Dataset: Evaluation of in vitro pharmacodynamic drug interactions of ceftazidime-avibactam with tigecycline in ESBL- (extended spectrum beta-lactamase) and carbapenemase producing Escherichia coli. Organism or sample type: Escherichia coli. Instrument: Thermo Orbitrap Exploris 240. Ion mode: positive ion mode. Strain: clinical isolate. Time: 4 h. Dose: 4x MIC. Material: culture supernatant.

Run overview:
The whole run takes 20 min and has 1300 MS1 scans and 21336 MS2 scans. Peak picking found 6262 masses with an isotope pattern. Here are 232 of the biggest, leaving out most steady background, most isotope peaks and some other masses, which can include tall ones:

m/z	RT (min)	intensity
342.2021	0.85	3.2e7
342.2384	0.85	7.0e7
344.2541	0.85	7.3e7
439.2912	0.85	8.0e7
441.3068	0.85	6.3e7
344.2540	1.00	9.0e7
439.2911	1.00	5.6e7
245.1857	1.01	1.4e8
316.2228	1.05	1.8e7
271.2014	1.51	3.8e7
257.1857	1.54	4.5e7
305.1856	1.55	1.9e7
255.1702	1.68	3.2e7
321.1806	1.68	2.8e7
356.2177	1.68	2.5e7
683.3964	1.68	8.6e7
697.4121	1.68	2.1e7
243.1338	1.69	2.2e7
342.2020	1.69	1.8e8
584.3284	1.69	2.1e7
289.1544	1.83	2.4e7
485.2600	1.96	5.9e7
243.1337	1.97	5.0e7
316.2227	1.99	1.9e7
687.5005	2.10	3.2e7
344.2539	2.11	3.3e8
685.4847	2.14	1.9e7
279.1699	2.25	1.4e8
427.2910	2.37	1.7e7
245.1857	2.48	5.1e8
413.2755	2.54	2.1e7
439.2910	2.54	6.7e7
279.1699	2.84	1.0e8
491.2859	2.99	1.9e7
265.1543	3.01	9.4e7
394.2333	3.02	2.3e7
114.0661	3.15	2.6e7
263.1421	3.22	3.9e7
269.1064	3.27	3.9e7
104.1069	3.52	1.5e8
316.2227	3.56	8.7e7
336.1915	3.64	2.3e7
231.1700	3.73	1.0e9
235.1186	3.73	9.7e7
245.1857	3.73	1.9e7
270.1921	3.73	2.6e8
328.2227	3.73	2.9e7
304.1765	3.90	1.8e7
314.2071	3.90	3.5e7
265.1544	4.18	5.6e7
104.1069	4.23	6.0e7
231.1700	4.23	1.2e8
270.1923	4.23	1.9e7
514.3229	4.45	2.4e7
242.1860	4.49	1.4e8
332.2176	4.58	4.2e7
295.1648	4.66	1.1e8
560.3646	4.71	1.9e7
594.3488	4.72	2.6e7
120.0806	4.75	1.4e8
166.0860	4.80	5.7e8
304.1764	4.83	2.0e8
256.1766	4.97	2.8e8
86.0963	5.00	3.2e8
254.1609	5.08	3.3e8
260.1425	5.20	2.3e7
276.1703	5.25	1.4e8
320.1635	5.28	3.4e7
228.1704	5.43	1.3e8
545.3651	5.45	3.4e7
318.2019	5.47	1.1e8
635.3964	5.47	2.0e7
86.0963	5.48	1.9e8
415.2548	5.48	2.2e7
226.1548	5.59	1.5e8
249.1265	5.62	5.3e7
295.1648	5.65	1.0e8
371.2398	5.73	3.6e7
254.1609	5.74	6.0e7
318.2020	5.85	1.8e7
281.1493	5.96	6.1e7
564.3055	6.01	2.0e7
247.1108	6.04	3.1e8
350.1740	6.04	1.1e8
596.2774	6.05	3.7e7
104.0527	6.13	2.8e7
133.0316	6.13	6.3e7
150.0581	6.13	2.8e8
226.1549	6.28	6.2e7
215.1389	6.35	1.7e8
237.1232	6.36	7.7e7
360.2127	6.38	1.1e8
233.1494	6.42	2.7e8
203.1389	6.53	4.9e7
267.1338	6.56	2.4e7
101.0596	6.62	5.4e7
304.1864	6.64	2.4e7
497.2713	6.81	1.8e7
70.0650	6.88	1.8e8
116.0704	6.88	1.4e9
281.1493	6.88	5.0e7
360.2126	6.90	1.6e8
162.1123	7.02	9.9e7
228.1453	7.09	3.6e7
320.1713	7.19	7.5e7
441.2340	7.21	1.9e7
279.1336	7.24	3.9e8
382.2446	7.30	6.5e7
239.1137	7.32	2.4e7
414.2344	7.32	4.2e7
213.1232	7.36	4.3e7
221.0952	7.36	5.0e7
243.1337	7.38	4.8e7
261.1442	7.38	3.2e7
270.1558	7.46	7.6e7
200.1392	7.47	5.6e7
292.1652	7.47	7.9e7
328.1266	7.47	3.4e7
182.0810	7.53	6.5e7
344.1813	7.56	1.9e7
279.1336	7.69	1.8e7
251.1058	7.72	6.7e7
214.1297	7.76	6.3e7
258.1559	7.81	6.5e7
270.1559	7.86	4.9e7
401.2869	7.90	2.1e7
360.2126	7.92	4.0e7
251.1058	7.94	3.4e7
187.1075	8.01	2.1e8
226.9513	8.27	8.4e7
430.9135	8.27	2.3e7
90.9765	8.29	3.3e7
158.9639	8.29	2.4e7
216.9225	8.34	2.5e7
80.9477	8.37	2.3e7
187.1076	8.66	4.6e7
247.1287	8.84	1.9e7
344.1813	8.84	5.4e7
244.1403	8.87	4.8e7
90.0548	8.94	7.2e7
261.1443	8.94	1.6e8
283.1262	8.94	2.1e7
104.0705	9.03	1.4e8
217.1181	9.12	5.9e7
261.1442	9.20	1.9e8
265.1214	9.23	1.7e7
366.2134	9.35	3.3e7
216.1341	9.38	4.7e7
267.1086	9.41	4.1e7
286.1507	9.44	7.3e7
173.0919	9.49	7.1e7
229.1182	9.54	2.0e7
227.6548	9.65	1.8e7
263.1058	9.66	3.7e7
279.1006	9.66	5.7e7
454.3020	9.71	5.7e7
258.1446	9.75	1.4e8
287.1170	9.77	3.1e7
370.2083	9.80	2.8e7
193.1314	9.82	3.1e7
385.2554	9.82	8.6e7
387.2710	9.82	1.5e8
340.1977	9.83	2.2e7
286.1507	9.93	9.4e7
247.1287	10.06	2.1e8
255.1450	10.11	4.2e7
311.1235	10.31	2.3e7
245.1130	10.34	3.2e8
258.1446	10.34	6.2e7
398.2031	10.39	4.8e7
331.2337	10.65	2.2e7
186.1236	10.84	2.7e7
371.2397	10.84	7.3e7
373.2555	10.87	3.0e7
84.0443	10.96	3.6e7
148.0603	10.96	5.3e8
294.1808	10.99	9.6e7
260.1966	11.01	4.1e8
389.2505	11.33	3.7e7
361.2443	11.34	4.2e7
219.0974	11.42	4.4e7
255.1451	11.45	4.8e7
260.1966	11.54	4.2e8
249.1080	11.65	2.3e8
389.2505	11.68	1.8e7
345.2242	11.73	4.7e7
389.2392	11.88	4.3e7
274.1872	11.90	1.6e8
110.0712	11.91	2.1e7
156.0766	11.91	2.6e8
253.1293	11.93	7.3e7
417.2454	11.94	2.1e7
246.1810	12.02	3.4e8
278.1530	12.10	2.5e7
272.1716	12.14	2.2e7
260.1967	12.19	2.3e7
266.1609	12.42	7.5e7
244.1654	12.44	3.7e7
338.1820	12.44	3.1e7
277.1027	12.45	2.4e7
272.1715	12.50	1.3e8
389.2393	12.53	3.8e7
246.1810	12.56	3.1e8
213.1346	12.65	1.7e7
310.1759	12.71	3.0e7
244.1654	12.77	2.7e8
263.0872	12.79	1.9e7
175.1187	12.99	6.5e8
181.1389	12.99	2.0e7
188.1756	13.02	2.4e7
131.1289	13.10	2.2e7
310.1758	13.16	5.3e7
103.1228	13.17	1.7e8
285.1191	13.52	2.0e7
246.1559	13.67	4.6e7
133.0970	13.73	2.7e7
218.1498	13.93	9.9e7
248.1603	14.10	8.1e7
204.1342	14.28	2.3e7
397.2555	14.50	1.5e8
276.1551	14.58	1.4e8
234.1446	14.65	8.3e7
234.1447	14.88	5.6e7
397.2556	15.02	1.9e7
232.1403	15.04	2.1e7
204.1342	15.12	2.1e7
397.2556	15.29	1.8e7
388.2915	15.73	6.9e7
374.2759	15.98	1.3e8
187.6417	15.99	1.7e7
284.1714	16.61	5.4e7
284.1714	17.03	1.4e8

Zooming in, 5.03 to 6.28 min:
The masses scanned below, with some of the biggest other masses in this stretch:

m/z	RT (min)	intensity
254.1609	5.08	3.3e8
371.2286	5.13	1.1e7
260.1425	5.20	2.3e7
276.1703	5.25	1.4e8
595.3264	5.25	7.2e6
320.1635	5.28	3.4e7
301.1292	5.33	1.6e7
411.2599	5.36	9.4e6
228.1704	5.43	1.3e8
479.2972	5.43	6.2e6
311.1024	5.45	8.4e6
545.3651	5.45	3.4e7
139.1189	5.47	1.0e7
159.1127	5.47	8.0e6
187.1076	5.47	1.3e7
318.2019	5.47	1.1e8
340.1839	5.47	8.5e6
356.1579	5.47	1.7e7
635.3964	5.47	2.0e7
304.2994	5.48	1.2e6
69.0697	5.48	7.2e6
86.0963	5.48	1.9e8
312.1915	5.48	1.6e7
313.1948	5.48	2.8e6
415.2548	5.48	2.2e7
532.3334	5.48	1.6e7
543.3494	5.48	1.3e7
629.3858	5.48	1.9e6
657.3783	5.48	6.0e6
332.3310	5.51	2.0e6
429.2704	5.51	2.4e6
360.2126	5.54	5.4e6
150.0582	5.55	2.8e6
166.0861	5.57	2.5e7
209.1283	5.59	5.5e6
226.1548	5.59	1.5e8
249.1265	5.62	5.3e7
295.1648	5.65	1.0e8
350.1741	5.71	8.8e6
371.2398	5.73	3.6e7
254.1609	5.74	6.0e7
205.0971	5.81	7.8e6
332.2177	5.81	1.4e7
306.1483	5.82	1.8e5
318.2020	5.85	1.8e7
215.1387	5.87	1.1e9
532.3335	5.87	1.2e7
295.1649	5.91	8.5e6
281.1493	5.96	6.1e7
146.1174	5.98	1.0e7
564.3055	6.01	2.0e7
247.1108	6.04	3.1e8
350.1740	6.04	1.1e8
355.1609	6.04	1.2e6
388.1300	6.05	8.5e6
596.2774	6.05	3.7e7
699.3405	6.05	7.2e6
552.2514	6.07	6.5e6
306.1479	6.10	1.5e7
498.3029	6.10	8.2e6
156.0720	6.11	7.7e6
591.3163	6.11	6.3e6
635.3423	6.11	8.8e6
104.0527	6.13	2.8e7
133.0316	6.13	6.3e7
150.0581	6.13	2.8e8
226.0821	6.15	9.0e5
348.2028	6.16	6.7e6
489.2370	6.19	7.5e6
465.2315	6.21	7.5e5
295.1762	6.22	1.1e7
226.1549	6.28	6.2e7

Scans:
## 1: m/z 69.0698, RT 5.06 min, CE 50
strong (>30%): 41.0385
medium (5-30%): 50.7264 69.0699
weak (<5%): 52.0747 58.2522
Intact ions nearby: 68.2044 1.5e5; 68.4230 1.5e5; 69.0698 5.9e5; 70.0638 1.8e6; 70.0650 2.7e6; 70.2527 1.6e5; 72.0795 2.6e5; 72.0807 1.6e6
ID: Composition C5H9+; not identified further. This scan alone may not settle the call.
Peaks:
- 69.0699 precursor
- 41.0385 C3H5+ (loss of C2H4)

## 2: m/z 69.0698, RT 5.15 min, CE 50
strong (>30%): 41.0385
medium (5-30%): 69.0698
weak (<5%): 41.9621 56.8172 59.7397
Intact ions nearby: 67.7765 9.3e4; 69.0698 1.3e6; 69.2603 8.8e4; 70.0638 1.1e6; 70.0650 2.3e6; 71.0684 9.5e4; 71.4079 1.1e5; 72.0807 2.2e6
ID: Composition C5H9+; not identified further. This scan alone may not settle the call.
Peaks:
- 69.0698 precursor
- 41.0385 C3H5+ (loss of C2H4)

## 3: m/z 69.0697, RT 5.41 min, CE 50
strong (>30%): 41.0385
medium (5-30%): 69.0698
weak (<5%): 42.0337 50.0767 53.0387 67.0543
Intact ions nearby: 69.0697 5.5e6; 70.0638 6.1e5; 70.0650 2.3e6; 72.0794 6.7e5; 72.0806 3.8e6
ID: Composition C5H9+; not identified further.
Chance of each structure for C5H10O [M+H-H2O]+:
- 2-methyl-3-buten-2-ol, C=CC(C)(C)O (0.31)
- 1-methylcyclobutan-1-ol, CC1(O)CCC1 (0.03)
- other (0.66)
Peaks:
- 69.0698 precursor
- 41.0385 C3H5+ (loss of C2H4)

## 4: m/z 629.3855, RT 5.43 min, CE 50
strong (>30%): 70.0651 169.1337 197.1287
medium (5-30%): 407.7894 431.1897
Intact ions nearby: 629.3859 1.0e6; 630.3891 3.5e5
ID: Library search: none. Formula: undetermined. By mass alone: 169.1337 C9H17N2O+, 70.0651 C4H8N+. Often a marker: 70.0651 (proline immonium); isomers are possible.

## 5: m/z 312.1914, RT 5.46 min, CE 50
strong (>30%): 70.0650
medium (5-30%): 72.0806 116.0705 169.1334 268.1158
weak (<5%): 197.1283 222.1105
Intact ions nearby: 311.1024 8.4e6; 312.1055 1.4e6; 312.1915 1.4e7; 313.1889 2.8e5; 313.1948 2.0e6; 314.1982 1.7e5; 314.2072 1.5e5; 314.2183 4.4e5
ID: [M+H]+ of C15H25N3O4; a weak lead is Pro-Val-Pro, CC(C)C(NC(=O)C1CCCN1)C(=O)N1CCCC1C(=O)O or something close to it.
Peaks:
- 169.1334 C9H17N2O+
- 116.0705 C5H10NO2+
- 72.0806 C4H10N+
- 70.0650 C4H8N+

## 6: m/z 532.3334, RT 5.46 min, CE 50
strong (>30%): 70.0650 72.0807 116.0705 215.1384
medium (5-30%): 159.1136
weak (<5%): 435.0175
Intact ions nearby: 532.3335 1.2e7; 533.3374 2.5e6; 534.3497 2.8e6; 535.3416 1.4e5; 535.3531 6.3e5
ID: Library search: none. Formula: undetermined. By mass alone: 116.0705 C5H10NO2+, 72.0807 C4H10N+, 70.0650 C4H8N+. Often a marker: 70.0650 (proline immonium); isomers are possible.

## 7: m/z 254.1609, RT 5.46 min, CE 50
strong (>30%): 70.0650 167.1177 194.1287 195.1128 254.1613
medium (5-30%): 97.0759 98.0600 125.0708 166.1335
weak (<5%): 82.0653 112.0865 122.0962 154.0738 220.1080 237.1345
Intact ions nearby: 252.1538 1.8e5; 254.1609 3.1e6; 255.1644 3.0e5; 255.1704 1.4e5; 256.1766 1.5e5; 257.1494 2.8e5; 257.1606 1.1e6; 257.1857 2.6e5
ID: Composition C11H20N5O2+; not identified further.
Peaks:
- 254.1613 precursor
- 195.1128 C10H15N2O2+ (loss of CH5N3)
- 194.1287 C10H16N3O+ (loss of CH4N2O)
- 167.1177 C9H15N2O+ (loss of C2H5N3O)
- 166.1335 C9H16N3+ (loss of C2H4N2O2)
- 125.0708 C6H9N2O+
- 122.0962 C8H12N+
- 98.0600 C5H8NO+
- 97.0759 C5H9N2+
- 70.0650 C4H8N+

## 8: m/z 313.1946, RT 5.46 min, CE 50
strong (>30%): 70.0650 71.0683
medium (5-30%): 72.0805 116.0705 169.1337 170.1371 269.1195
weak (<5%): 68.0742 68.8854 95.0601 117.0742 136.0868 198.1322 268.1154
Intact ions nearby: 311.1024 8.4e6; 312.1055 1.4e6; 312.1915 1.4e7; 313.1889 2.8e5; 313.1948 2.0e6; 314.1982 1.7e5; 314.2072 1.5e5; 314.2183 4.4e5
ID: [M+H]+ of C15H25N3O4; a weak lead is Pro-Val-Pro, CC(C)C(NC(=O)C1CCCN1)C(=O)N1CCCC1C(=O)O or something close to it. The selected precursor is its M+1 isotope peak.

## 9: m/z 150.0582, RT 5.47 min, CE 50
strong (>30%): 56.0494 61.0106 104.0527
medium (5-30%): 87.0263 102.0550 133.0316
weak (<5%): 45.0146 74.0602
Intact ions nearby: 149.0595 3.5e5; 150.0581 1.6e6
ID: Neutral formula C5H11NO2S ([M+H]+); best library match Methionine, SMILES CSCCC(N)C(=O)O. Regioisomers cannot be ruled out by MS2.
Peaks:
- 133.0316 C5H9O2S+ (loss of NH3)
- 104.0527 C4H10NS+ (loss of CH2O2)
- 102.0550 C4H8NO2+ (loss of CH4S)
- 87.0263 C4H7S+ (loss of CH5NO2)
- 74.0602 C3H8NO+ (loss of C2H4OS)
- 61.0106 C2H5S+ (loss of C3H7NO2)
- 56.0494 C3H6N+ (loss of C2H6O2S)

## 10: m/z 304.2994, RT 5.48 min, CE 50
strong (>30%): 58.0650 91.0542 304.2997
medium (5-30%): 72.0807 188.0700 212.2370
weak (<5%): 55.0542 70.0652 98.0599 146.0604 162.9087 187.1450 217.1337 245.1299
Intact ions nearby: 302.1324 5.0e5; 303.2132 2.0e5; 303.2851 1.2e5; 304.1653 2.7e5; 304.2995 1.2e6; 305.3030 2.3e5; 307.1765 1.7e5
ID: Benzododecinium, CCCCCCCCCCCC[N+](C)(C)Cc1ccccc1 or a close isomer (C21H38N, [M]+).
Peaks:
- 304.2997 precursor
- 212.2370 C14H30N+ (loss of C7H8)
- 91.0542 C7H7+
- 72.0807 C4H10N+
- 58.0650 C3H8N+

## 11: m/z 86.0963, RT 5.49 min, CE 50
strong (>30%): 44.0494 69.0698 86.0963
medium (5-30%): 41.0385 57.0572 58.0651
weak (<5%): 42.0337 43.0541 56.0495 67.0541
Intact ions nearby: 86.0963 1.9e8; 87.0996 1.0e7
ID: Composition C5H12N+; not identified further.
Peaks:
- 86.0963 precursor
- 69.0698 C5H9+ (loss of NH3)
- 58.0651 C3H8N+ (loss of C2H4)
- 44.0494 C2H6N+ (loss of C3H6)
- 43.0541 C3H7+ (loss of C2H5N)
- 41.0385 C3H5+ (loss of C2H7N)

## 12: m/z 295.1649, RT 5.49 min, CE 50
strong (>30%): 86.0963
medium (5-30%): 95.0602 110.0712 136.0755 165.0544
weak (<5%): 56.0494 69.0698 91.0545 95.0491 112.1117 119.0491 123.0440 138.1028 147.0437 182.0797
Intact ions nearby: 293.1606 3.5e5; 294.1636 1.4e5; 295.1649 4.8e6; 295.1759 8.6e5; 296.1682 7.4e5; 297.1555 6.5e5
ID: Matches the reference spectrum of Ile-Tyr. Formula C15H22N2O4, ion [M+H]+, structure CCC(C)C(N)C(=O)NC(Cc1ccc(O)cc1)C(=O)O. Stereochemistry is not determined.
Peaks:
- 165.0544 C9H9O3+
- 147.0437 C9H7O2+
- 136.0755 C8H10NO+
- 123.0440 C7H7O2+
- 119.0491 C8H7O+
- 91.0545 C7H7+
- 86.0963 C5H12N+

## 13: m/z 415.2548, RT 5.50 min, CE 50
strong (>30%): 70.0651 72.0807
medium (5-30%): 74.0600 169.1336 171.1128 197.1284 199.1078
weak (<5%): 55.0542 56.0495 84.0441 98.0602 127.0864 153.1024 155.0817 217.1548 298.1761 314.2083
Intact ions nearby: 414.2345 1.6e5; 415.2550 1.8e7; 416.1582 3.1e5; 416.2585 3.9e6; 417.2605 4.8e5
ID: Ion C19H35N4O6+, likely [M+H]+ of C19H34N4O6; structure open. Class: Polypeptides.
Chance of each structure for C19H34N4O6 [M+H]+:
- CC(C)C(NC(=O)C(NC(=O)C1CCCN1C(=O)C(N)C(C)O)C(C)C)C(=O)O (in silico) (0.21)
- other (0.79)
Peaks:
- 199.1078 C9H15N2O3+
- 197.1284 C10H17N2O2+
- 171.1128 C8H15N2O2+
- 169.1336 C9H17N2O+
- 74.0600 C3H8NO+
- 72.0807 C4H10N+
- 70.0651 C4H8N+

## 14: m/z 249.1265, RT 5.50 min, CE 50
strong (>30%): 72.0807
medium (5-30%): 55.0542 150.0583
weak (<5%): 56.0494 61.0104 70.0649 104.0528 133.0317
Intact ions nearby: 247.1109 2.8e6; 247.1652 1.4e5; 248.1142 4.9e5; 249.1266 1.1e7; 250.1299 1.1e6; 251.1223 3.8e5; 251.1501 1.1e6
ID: Level 2: C10H20N2O3S | [M+H]+ | CSCCC(NC(=O)C(N)C(C)C)C(=O)O.
Peaks:
- 150.0583 C5H12NO2S+ (piece *NC(CCSC)C(=O)O)
- 133.0317 C5H9O2S+ (piece *C(CCSC)C(=O)O)
- 104.0528 C4H10NS+
- 72.0807 C4H10N+ valine immonium
- 70.0649 C4H8N+
- 56.0494 C3H6N+
- 55.0542 C4H7+

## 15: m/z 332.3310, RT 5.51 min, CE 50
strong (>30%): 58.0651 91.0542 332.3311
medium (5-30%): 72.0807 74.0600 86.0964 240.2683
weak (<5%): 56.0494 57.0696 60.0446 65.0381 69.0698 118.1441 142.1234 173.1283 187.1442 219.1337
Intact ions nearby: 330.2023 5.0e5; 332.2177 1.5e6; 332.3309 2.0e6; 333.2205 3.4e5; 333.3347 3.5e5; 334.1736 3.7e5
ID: Composition C23H42N+; not identified further.
Peaks:
- 332.3311 precursor
- 240.2683 C16H34N+ (loss of C7H8)
- 91.0542 C7H7+
- 86.0964 C5H12N+
- 72.0807 C4H10N+
- 58.0651 C3H8N+

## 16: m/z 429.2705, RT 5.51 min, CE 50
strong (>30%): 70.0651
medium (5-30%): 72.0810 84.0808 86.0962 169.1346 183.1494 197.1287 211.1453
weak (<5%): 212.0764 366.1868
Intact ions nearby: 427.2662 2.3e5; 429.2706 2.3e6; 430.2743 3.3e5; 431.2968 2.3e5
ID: Ion C20H37N4O6+, likely [M+H]+ of C20H36N4O6; structure open. Class: Polypeptides.
Peaks:
- 197.1287 C10H17N2O2+
- 183.1494 C10H19N2O+
- 86.0962 C5H12N+
- 84.0808 C5H10N+
- 72.0810 C4H10N+
- 70.0651 C4H8N+

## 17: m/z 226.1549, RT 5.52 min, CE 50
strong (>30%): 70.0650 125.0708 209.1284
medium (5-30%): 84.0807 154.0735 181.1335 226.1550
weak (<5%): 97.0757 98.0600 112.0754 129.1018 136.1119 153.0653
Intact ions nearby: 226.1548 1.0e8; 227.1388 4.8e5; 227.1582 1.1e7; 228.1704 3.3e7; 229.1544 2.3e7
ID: Composition C11H20N3O2+; not identified further.
Peaks:
- 226.1550 precursor
- 209.1284 C11H17N2O2+ (loss of NH3)
- 181.1335 C10H17N2O+ (loss of CH3NO)
- 154.0735 C7H10N2O2+•
- 125.0708 C6H9N2O+
- 112.0754 C6H10NO+
- 84.0807 C5H10N+
- 70.0650 C4H8N+

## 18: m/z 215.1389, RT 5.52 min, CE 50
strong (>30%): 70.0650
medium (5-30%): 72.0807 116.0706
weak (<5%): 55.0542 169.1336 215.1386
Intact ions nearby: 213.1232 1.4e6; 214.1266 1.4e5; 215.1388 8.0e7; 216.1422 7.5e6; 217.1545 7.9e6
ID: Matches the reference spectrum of H-Pro-Val-OH. Formula C10H18N2O3, ion [M+H]+, structure CC(C)C(NC(=O)C1CCCN1)C(=O)O.
Peaks:
- 215.1386 precursor
- 169.1336 C9H17N2O+ (loss of CH2O2)
- 116.0706 C5H10NO2+ (piece *NC(C(=O)O)C(C)C)
- 72.0807 C4H10N+ valine immonium
- 70.0650 C4H8N+ pyrrolinium (proline/pyrrolidine immonium)
- 55.0542 C4H7+

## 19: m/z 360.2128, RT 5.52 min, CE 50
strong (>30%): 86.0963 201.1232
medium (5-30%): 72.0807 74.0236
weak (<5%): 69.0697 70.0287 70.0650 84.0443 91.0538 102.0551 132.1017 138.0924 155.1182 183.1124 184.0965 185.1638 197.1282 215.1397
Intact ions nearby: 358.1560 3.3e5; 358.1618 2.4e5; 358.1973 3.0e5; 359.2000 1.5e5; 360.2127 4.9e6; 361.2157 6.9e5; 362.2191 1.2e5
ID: Ion C16H30N3O6+, likely [M+H]+ of C16H29N3O6; structure open.
Peaks:
- 201.1232 C9H17N2O3+
- 86.0963 C5H12N+
- 74.0236 C2H4NO2+
- 72.0807 C4H10N+

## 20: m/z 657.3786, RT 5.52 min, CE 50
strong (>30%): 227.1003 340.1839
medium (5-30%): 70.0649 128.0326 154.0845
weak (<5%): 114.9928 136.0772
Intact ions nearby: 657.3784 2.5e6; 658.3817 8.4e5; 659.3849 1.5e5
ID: Composition C28H54N6NaO10+; not identified further.
Peaks:
- 340.1839 C14H27N3NaO5+
- 227.1003 C8H16N2NaO4+
- 154.0845 C6H13NNaO2+
- 70.0649 C4H8N+

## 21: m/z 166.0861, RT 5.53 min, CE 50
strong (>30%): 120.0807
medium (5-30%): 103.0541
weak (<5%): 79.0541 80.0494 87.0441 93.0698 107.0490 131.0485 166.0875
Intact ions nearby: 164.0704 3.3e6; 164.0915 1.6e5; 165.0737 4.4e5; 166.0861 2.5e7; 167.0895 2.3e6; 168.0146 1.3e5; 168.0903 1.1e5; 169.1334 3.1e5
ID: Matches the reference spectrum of Phenylalanine. Formula C9H11NO2, ion [M+H]+, structure NC(Cc1ccccc1)C(=O)O.
Peaks:
- 166.0875 precursor
- 131.0485 C9H7O+ (loss of H2O + NH3)
- 120.0807 C8H10N+ (loss of CH2O2)
- 107.0490 C7H7O+ (loss of C2H5NO)
- 103.0541 C8H7+ (loss of CH5NO2)
- 93.0698 C7H9+ (loss of C2H3NO2)
- 79.0541 C6H7+ (loss of C3H5NO2)

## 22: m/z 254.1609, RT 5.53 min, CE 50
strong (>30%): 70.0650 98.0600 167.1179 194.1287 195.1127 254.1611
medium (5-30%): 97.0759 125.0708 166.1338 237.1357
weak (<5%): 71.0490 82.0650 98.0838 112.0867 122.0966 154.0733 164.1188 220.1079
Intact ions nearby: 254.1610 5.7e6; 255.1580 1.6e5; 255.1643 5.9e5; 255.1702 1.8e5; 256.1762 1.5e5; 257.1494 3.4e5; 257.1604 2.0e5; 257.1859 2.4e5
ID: Composition C11H20N5O2+; not identified further.
Peaks:
- 254.1611 precursor
- 195.1127 C10H15N2O2+ (loss of CH5N3)
- 194.1287 C10H16N3O+ (loss of CH4N2O)
- 167.1179 C9H15N2O+ (loss of C2H5N3O)
- 166.1338 C9H16N3+ (loss of C2H4N2O2)
- 125.0708 C6H9N2O+
- 122.0966 C8H12N+
- 98.0600 C5H8NO+
- 97.0759 C5H9N2+
- 70.0650 C4H8N+

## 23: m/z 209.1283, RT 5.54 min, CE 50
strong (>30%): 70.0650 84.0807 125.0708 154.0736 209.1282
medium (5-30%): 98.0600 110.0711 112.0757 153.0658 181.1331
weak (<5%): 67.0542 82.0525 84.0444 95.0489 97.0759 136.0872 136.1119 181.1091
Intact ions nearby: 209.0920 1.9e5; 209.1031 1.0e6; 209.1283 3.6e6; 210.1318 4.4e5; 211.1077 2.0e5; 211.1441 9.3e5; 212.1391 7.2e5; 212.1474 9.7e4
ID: Comes out with scan 17, which has this ion among its fragments, so it may be a piece formed before the scan. Without that clue: Composition C11H17N2O2+; not identified further. May be an in-source fragment.
Peaks:
- 209.1282 precursor
- 181.1331 C10H17N2O+ (loss of CO)
- 154.0736 C7H10N2O2+•
- 153.0658 C7H9N2O2+ (loss of C4H8)
- 125.0708 C6H9N2O+ (loss of C5H8O)
- 112.0757 C6H10NO+ (loss of C5H7NO)
- 98.0600 C5H8NO+
- 84.0807 C5H10N+
- 70.0650 C4H8N+

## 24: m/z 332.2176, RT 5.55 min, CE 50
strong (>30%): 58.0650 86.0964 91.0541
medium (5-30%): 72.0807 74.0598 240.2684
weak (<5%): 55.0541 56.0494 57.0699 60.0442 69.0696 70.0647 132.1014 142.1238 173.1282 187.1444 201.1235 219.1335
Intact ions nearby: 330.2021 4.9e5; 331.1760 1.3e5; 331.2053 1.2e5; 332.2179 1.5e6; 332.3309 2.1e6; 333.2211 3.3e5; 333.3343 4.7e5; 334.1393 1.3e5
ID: Ion C15H30N3O5+, likely [M+H]+ of C15H29N3O5; structure open.
Chance of each structure for C15H29N3O5 [M+H]+:
- Ile-Thr-Val, CCC(C)C(N)C(=O)NC(C(=O)NC(C(=O)O)C(C)C)C(C)O (0.50)
- Leu-Thr-Val, CC(C)CC(N)C(=O)NC(C(=O)NC(C(=O)O)C(C)C)C(C)O (0.08)
- other (0.42)
Peaks:
- 91.0541 C7H7+
- 86.0964 C5H12N+
- 74.0598 C3H8NO+
- 72.0807 C4H10N+
- 58.0650 C3H8N+

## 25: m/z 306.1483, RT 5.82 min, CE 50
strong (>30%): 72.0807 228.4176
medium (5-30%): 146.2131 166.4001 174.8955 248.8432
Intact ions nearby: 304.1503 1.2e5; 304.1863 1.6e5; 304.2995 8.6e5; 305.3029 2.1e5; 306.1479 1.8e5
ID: Composition C12H24N3O4S+; not identified further. This scan alone may not settle the call. Some main peaks are unassigned, so the spectrum may be mixed.

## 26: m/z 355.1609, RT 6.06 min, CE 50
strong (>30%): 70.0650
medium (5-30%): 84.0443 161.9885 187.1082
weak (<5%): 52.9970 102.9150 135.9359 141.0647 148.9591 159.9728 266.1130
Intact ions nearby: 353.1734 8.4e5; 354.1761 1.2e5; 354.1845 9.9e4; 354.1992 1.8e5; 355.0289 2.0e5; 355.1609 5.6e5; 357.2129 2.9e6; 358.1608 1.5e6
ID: Ion C15H23N4O6+, likely [M+H]+ of C15H22N4O6; structure open.
Chance of each structure for C15H22N4O6 [M+H]+:
- CC(NC(=O)C1CCCN1C(=O)CNC(=O)C1CCC(=O)N1)C(=O)O (in silico) (0.21)
- other (0.79)
Peaks:
- 187.1082 C8H15N2O3+
- 84.0443 C4H6NO+
- 70.0650 C4H8N+

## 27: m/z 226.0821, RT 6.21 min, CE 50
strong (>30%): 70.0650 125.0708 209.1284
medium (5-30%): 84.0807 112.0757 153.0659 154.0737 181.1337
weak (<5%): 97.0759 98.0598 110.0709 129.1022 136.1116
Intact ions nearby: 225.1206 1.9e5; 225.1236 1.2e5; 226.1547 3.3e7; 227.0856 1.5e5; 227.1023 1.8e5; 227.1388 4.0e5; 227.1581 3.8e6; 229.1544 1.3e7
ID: Ion formula probably C9H12N3O4+. The spectrum may be mixed.
Peaks:
- 154.0737 C7H10N2O2+•
- 153.0659 C7H9N2O2+ (loss of C2H3NO2)
- 125.0708 C6H9N2O+
- 112.0757 C6H10NO+
- 84.0807 C5H10N+
- 70.0650 C4H8N+

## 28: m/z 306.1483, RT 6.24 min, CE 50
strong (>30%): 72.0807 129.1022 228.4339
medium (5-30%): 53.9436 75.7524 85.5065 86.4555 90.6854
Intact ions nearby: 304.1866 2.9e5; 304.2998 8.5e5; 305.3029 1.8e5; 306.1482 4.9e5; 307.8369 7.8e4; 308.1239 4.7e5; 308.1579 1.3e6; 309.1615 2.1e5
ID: Composition C12H24N3O4S+; not identified further. This scan alone may not settle the call. Some main peaks are unassigned, so the spectrum may be mixed.

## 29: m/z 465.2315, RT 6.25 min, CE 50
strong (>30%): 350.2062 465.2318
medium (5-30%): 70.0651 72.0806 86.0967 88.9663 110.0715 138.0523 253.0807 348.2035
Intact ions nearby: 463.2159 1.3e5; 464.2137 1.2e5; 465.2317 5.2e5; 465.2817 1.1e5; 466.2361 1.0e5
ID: Ion C20H34N4NaO7+, likely [M+Na]+ of C20H34N4O7; structure open. Another ion of the same compound would help confirm this.
Peaks:
- 465.2318 precursor
- 348.2035 C19H28N2O4+•
- 253.0807 C11H13N2O5+
- 138.0523 C5H9NNaO2+
- 110.0715 C5H8N3+
- 86.0967 C5H12N+
- 72.0806 C4H10N+
- 70.0651 C4H8N+

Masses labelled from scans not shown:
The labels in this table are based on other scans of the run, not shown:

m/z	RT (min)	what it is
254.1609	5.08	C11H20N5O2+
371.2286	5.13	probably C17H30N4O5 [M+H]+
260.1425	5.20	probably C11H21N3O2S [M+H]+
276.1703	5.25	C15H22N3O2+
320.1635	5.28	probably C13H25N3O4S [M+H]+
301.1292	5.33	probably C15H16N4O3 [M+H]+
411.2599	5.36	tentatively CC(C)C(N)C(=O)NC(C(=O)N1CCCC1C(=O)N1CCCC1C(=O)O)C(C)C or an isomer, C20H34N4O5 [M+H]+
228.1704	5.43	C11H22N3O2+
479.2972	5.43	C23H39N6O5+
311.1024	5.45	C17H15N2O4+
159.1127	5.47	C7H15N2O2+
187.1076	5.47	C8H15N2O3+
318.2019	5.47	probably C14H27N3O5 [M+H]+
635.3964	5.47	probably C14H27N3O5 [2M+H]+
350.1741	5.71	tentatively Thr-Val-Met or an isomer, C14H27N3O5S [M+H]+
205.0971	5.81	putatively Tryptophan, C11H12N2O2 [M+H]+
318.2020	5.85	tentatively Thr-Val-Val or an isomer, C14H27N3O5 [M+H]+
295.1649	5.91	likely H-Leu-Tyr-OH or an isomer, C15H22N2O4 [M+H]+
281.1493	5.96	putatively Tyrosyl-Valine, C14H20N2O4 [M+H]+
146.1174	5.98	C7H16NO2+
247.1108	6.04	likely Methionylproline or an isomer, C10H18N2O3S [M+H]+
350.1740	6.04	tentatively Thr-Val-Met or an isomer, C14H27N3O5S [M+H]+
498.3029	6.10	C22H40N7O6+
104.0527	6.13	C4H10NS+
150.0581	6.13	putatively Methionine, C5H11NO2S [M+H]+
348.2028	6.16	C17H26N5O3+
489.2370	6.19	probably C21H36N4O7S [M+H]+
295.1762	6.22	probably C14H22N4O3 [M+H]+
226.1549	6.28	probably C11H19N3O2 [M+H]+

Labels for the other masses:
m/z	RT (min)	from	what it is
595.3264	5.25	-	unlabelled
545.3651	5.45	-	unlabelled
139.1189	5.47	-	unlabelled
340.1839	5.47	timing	probably [M+Na]+ of the molecule that gives 318.2019 (C14H27N3O5)
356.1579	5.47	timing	probably [M+K]+ of the molecule that gives 318.2019 (C14H27N3O5)
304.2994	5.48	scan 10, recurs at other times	Benzododecinium or an isomer, C21H38N [M]+, usually a lab contaminant (perhaps background, or a peak's tail)
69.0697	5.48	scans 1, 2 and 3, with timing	C5H9+, probably an in-source fragment of the molecule that gives 86.0963 (C5H12N+)
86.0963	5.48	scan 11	C5H12N+
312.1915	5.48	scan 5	tentatively Pro-Val-Pro or an isomer, C15H25N3O4 [M+H]+
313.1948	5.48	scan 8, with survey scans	probably an isotope peak of 312.1915
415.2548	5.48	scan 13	probably C19H34N4O6 [M+H]+
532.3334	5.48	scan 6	unlabelled
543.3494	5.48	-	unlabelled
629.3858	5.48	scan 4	unlabelled
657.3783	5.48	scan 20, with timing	probably [2M+Na]+ of the molecule that gives 318.2019 (C14H27N3O5)
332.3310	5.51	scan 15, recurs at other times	C23H42N+ (perhaps background, or a peak's tail)
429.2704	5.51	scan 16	probably C20H36N4O6 [M+H]+
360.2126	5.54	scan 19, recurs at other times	probably C16H29N3O6 [M+H]+ (perhaps background, or a peak's tail)
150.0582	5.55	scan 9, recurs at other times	putatively Methionine, C5H11NO2S [M+H]+ (perhaps background, or a peak's tail)
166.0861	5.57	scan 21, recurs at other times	putatively Phenylalanine, C9H11NO2 [M+H]+ (perhaps background, or a peak's tail)
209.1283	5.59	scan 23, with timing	C11H17N2O2+, probably an in-source fragment of the molecule that gives 226.1548 (C11H20N3O2+)
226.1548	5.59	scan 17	C11H20N3O2+
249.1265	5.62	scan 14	putatively CSCCC(NC(=O)C(N)C(C)C)C(=O)O, C10H20N2O3S [M+H]+
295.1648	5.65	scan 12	putatively Ile-Tyr or an isomer, C15H22N2O4 [M+H]+
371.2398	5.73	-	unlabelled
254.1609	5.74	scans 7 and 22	C11H20N5O2+
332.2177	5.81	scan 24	probably C15H29N3O5 [M+H]+
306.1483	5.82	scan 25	probably C12H24N3O4S+ (the spectrum may be mixed)
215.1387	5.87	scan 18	putatively H-Pro-Val-OH, C10H18N2O3 [M+H]+
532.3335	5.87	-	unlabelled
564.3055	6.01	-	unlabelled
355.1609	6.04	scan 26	probably C15H22N4O6 [M+H]+
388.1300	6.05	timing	probably [M+K]+ of the molecule that gives 350.1740 (tentatively Thr-Val-Met or an isomer)
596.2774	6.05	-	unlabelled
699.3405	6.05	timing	probably [2M+H]+ of the molecule that gives 350.1740 (tentatively Thr-Val-Met or an isomer)
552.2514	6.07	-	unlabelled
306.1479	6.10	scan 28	probably C12H24N3O4S+ (the spectrum may be mixed)
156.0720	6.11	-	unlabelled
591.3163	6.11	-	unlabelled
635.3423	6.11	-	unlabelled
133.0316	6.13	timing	probably [M+H-NH3]+ of the molecule that gives 150.0581 (putatively Methionine)
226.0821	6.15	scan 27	tentatively C9H12N3O4+ (the spectrum may be mixed)
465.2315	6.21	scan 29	probably C20H34N4O7 [M+Na]+

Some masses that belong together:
- At 5.47 min, 4 masses probably come from one molecule, C14H27N3O5: 318.2019 [M+H]+, 340.1839 [M+Na]+, 356.1579 [M+K]+ and 657.3783 [2M+Na]+.
- At 6.04 min, 3 masses probably come from one molecule, tentatively Thr-Val-Met or an isomer (C14H27N3O5S): 350.1740 [M+H]+, 388.1300 [M+K]+ and 699.3405 [2M+H]+.
- At 6.13 min, 2 masses probably come from one molecule, putatively Methionine (C5H11NO2S): 150.0581 [M+H]+ and 133.0316 [M+H-NH3]+.